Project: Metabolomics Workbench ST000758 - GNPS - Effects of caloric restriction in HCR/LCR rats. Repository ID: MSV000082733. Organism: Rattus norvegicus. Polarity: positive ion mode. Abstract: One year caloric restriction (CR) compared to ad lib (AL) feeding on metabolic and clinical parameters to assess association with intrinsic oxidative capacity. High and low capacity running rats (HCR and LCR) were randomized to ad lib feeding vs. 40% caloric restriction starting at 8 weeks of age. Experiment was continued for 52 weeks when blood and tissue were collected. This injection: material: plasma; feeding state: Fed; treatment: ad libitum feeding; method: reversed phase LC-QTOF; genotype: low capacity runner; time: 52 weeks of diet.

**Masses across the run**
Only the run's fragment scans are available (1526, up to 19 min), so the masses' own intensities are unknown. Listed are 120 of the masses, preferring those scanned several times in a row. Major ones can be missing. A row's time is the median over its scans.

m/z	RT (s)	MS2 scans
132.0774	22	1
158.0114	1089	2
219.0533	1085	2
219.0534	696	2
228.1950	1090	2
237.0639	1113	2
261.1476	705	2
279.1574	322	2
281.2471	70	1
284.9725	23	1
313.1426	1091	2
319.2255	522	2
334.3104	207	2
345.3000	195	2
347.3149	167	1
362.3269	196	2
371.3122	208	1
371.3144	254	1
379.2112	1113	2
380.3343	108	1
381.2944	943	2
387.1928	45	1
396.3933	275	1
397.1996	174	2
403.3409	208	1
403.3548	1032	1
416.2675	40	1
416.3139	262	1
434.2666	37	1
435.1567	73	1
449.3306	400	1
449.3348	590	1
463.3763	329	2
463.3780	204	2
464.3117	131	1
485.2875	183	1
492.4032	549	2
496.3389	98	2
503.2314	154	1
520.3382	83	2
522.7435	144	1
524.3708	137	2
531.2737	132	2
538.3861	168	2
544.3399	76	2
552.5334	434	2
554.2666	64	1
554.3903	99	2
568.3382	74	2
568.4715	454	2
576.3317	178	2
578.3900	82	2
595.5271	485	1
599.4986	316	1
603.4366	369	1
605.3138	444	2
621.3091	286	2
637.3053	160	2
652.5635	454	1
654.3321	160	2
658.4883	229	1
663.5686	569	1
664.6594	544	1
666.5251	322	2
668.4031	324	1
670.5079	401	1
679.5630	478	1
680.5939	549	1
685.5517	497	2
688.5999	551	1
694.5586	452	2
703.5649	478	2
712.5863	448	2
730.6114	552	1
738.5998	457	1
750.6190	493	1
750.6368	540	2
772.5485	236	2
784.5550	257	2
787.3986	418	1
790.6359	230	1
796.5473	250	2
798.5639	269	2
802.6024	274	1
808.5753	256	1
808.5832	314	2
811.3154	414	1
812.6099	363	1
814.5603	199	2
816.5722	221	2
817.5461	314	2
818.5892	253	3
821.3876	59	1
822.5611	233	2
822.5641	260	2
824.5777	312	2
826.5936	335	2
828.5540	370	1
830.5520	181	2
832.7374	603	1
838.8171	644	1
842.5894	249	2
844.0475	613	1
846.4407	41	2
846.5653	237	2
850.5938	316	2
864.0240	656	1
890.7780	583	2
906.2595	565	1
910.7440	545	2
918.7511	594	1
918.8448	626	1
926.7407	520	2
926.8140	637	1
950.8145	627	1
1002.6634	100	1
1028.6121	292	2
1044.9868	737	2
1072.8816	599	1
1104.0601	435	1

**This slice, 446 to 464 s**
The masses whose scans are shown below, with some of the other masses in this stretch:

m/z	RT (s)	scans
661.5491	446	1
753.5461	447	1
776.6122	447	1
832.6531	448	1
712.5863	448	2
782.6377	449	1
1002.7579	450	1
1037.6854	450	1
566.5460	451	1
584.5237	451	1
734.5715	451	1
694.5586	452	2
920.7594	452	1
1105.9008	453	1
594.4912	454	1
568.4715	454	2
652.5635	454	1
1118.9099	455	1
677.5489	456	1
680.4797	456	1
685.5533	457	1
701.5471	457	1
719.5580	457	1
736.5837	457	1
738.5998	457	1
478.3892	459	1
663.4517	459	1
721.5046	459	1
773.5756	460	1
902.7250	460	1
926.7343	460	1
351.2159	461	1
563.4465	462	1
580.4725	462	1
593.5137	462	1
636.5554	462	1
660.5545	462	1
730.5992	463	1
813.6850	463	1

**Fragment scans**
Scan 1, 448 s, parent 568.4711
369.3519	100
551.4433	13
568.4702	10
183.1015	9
Ion formula probably C37H62NO3+. Estimated probability 0.79. Likely class: Steroids and steroid derivatives.
Peak formulas, by exact mass: 568.4702 C37H62NO3+ (precursor) | 551.4433 C37H59O3+ (loss of NH3) | 369.3519 C27H45+ | 183.1015 C10H15O3+

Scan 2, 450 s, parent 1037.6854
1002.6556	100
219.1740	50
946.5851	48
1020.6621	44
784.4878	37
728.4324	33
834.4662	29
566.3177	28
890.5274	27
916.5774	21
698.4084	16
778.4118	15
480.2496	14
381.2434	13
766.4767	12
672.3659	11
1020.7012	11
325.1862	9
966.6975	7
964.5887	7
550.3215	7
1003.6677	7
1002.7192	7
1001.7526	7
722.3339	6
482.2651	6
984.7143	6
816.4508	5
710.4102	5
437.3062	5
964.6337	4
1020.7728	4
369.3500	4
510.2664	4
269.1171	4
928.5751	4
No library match. Formula: undetermined. Losses from the precursor: NH3 to 1020.6621, H2O + NH3 to 1002.6556.

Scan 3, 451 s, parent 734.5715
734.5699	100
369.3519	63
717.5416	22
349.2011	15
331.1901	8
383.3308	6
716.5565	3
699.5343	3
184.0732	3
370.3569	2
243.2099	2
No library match. Candidate ion formulas, none certain: C40H81NO8P+, score 0.41.

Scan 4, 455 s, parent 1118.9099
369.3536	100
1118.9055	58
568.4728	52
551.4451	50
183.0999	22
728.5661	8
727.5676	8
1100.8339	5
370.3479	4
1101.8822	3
Ion formula probably C74H120NO6+. Another ion of the same compound would help confirm this.

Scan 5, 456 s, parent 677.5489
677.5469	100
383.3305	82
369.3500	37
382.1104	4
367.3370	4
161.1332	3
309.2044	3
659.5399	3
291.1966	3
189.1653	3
Ion formula probably C45H73O4+. Estimated probability 0.66. Likely class: Steroids and steroid derivatives.
Peak formulas, by exact mass: 677.5469 C45H73O4+ (precursor) | 383.3305 C27H43O+ | 369.3500 C27H45+ | 367.3370 C27H43+ | 161.1332 C12H17+

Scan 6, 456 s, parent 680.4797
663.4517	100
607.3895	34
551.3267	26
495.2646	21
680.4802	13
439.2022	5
Likely Tris(2,4-di-tert-butylphenyl)phosphate, CC(C)(C)c1ccc(OP(=O)(Oc2ccc(C(C)(C)C)cc2C(C)(C)C)Oc2ccc(C(C)(C)C)cc2C(C)(C)C)c(C(C)(C)C)c1 or a close isomer (C42H63O4P, [M+NH4]+). Estimated probability 0.78. Likely class: Organic phosphoric acids and derivatives.
Candidates for C42H63O4P [M+NH4]+, with the chance of each: 36% Tris(2,4-di-tert-butylphenyl)phosphate, CC(C)(C)c1ccc(OP(=O)(Oc2ccc(C(C)(C)C)cc2C(C)(C)C)Oc2ccc(C(C)(C)C)cc2C(C)(C)C)c(C(C)(C)C)c1 | 4% tris(3,5-ditert-butylphenyl) phosphate, CC(C)(C)c1cc(OP(=O)(Oc2cc(C(C)(C)C)cc(C(C)(C)C)c2)Oc2cc(C(C)(C)C)cc(C(C)(C)C)c2)cc(C(C)(C)C)c1 | 60% none of these
Peak formulas, by exact mass: 680.4802 C42H67NO4P+ (precursor) | 663.4517 C42H64O4P+ (loss of NH3) | 607.3895 C38H56O4P+ (loss of C4H11N) | 551.3267 C34H48O4P+ | 495.2646 C30H40O4P+ | 439.2022 C26H32O4P+

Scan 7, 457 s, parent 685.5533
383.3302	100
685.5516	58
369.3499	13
Ion formula probably C47H73O3+. Another ion of the same compound would help confirm this. Estimated probability 0.59.
Peak formulas, by exact mass: 685.5516 C47H73O3+ (precursor) | 383.3302 C27H43O+ | 369.3499 C27H45+

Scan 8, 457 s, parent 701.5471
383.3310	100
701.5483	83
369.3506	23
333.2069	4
Ion formula probably C47H73O4+. A better scan would help confirm this. Estimated probability 0.76.
Peak formulas, by exact mass: 701.5483 C47H73O4+ (precursor) | 383.3310 C27H43O+ | 369.3506 C27H45+

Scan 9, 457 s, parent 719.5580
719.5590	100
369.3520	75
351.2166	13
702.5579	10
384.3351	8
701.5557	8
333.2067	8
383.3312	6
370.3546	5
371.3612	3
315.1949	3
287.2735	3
C47H75O5+; most likely C47H74O5 as [M+H]+. No structure assigned. Estimated probability 0.83. Likely class: Steroids and steroid derivatives.
Peak formulas, by exact mass: 719.5590 C47H75O5+ (precursor) | 702.5579 C47H74O4+• | 383.3312 C27H43O+ | 369.3520 C27H45+ | 351.2166 C20H31O5+ | 333.2067 C20H29O4+

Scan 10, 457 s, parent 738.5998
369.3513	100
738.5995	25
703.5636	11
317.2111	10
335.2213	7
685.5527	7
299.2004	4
The ion is C47H80NO5+. Estimated probability 1.00. Likely class: Steroids and steroid derivatives.
Peak formulas, by exact mass: 738.5995 C47H80NO5+ (precursor) | 703.5636 C47H75O4+ (loss of H2O + NH3) | 685.5527 C47H73O3+ (loss of 2 H2O + NH3) | 369.3513 C27H45+ | 335.2213 C20H31O4+ | 317.2111 C20H29O3+ | 299.2004 C20H27O2+

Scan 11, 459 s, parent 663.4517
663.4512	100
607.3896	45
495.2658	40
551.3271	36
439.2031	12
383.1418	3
Appears at about the same time as scan 6, and together they fit one molecule, C42H63O4P, as [M+NH4]+ there and [M+H]+ here. C42H63O4P, seen as [M+H]+. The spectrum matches Tris(2,4-di-tert-butylphenyl)phosphate, c1cc(OP(=O)(Oc2ccc(C(C)(C)C)cc2C(C)(C)C)Oc2ccc(C(C)(C)C)cc2C(C)(C)C)c(C(C)(C)C)cc1C(C)(C)C (MSI level 2). A positional isomer or stereoisomer could give the same spectrum. (Organic acids and derivatives / Organic phosphoric acids and derivatives).
Peak formulas, by exact mass: 663.4512 C42H64O4P+ (precursor) | 607.3896 C38H56O4P+ (loss of C4H8) | 551.3271 C34H48O4P+ | 495.2658 C30H40O4P+ | 439.2031 C26H32O4P+ | 383.1418 C22H24O4P+

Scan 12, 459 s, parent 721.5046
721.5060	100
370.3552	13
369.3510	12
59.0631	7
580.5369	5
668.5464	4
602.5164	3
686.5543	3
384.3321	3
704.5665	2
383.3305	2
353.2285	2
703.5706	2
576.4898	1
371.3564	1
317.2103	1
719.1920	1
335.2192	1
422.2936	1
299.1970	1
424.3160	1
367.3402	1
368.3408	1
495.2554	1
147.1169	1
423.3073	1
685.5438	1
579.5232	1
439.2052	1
Ion formula probably C44H70N2O4P+. Another ion of the same compound would help confirm this.

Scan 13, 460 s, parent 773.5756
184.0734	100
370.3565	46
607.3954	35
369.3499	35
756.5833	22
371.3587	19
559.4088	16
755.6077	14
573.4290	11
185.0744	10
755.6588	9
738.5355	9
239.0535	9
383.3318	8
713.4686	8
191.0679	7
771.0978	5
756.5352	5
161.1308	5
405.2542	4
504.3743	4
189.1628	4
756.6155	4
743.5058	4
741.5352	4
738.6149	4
A weak lead: PC 34:3, C42H78NO8P, [M+NH4]+. Estimated probability 0.58.
Peak formulas, by exact mass: 756.5833 C42H81N2O7P+• | 573.4290 C32H62O6P+ | 559.4088 C26H60N2O8P+ | 383.3318 C27H43O+ | 184.0734 C5H15NO4P+

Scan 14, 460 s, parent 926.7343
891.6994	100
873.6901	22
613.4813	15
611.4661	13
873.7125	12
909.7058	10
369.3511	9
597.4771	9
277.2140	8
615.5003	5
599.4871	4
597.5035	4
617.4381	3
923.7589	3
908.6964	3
The ion is C57H100NO8+.

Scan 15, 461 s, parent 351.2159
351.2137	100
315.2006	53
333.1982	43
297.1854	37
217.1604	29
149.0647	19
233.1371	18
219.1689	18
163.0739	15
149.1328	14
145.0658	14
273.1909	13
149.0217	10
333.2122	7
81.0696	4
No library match. Formula: undetermined. Losses from the precursor: 3 H2O to 297.1854. Fragments with one fitting formula: 149.1328 C11H17+, 81.0696 C6H9+.

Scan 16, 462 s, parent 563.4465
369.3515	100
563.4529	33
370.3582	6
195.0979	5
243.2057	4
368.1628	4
[M+H]+ of C38H58O3; a weak lead is CCCCOc1ccc(C(=O)OC2CCC3(C)C(=CCC4C3CCC3(C)C(C(C)CCCC(C)C)CCC43)C2)cc1 or something close to it. Estimated probability 0.51. Likely class: Steroids and steroid derivatives.
Candidates for C38H58O3 [M+H]+, with the chance of each: 31% CCCCOc1ccc(C(=O)OC2CCC3(C)C(=CCC4C3CCC3(C)C(C(C)CCCC(C)C)CCC43)C2)cc1 | 5% CCCCCCCCC1CCC2C3CC=C4CC(OC(=O)c5ccc(OCCCC)cc5)CCC4(C)C3CCC12C (in silico) | 3% CCCCc1ccc(C(=O)OOC2CCC3(C)C(=CCC4C3CCC3(C)C(C(C)CCCC(C)C)CCC43)C2)cc1 | 61% none of these
Peak formulas, by exact mass: 563.4529 C38H59O3+ (precursor) | 369.3515 C27H45+

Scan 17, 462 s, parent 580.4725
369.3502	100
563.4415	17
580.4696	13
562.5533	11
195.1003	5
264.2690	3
Comes out with scan 16, and together they fit one molecule, C38H58O3, as [M+H]+ there and [M+NH4]+ here. [M+NH4]+ of C38H58O3; a weak lead is CCCCOc1ccc(C(=O)OC2CCC3(C)C(=CCC4C3CCC3(C)C(C(C)CCCC(C)C)CCC43)C2)cc1 or something close to it. Estimated probability 0.51. Likely class: Steroids and steroid derivatives.
Candidates for C38H58O3 [M+NH4]+, with the chance of each: 38% CCCCOc1ccc(C(=O)OC2CCC3(C)C(=CCC4C3CCC3(C)C(C(C)CCCC(C)C)CCC43)C2)cc1 | 7% CC(C)CCCC(C)C1CCC2C3CC=C4CC(OC(=O)c5ccccc5CCCCO)CCC4(C)C3CCC12C | 55% none of these
Peak formulas, by exact mass: 580.4696 C38H62NO3+ (precursor) | 369.3502 C27H45+

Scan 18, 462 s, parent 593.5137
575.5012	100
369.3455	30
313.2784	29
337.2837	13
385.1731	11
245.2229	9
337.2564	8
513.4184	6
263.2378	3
Ion formula probably C37H69O5+.
Peak formulas, by exact mass: 575.5012 C37H67O4+ (loss of H2O)

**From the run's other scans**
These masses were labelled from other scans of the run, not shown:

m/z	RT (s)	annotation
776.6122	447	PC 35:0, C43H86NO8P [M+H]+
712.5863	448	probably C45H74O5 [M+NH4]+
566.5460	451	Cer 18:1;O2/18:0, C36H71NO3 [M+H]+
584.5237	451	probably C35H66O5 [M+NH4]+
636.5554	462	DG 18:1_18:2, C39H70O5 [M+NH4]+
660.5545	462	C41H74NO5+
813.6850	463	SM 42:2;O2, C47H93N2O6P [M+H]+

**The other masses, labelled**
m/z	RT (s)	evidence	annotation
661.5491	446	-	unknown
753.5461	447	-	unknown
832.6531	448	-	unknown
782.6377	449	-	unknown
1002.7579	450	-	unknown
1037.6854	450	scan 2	unknown
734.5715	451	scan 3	unknown
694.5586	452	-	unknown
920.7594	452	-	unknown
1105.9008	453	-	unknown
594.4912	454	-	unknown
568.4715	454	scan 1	tentatively C37H62NO3+
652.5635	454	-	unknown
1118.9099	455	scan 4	tentatively C74H120NO6+
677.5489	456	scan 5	tentatively C45H73O4+
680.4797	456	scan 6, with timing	probably [M+NH4]+ of the molecule that gives 663.4517 (putatively Tris(2,4-di-tert-butylphenyl)phosphate), usually a lab contaminant
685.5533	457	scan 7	tentatively C47H73O3+
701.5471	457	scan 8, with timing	probably [M+H-H2O]+ of the molecule that gives 719.5580 (C47H74O5)
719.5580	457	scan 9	probably C47H74O5 [M+H]+
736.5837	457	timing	probably [M+NH4]+ of the molecule that gives 719.5580 (C47H74O5)
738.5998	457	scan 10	C47H80NO5+
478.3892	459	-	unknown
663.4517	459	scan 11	putatively Tris(2,4-di-tert-butylphenyl)phosphate, C42H63O4P [M+H]+, usually a lab contaminant
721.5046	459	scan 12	tentatively C44H70N2O4P+
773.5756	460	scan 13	tentatively PC 34:3, C42H78NO8P [M+NH4]+
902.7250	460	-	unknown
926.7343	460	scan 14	probably C57H100NO8+
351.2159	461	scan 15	unknown
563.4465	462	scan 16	tentatively CCCCOc1ccc(C(=O)OC2CCC3(C)C(=CCC4C3CCC3(C)C(C(C)CCCC(C)C)CCC43)C2)cc1 or an isomer, C38H58O3 [M+H]+
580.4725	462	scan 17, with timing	probably [M+NH4]+ of the molecule that gives 563.4465 (C38H58O3)
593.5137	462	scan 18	tentatively C37H69O5+
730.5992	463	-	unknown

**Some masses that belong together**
- At 457 s, 3 masses probably come from one molecule, C47H74O5: 719.5580 [M+H]+, 736.5837 [M+NH4]+ and 701.5471 [M+H-H2O]+.
- At 459 s, 2 masses probably come from one molecule, putatively Tris(2,4-di-tert-butylphenyl)phosphate (C42H63O4P), usually a lab contaminant: 663.4517 [M+H]+ and 680.4797 [M+NH4]+.
- At 462 s, 2 masses probably come from one molecule, tentatively CCCCOc1ccc(C(=O)OC2CCC3(C)C(=CCC4C3CCC3(C)C(C(C)CCCC(C)C)CCC43)C2)cc1 or an isomer (C38H58O3): 563.4465 [M+H]+ and 580.4725 [M+NH4]+.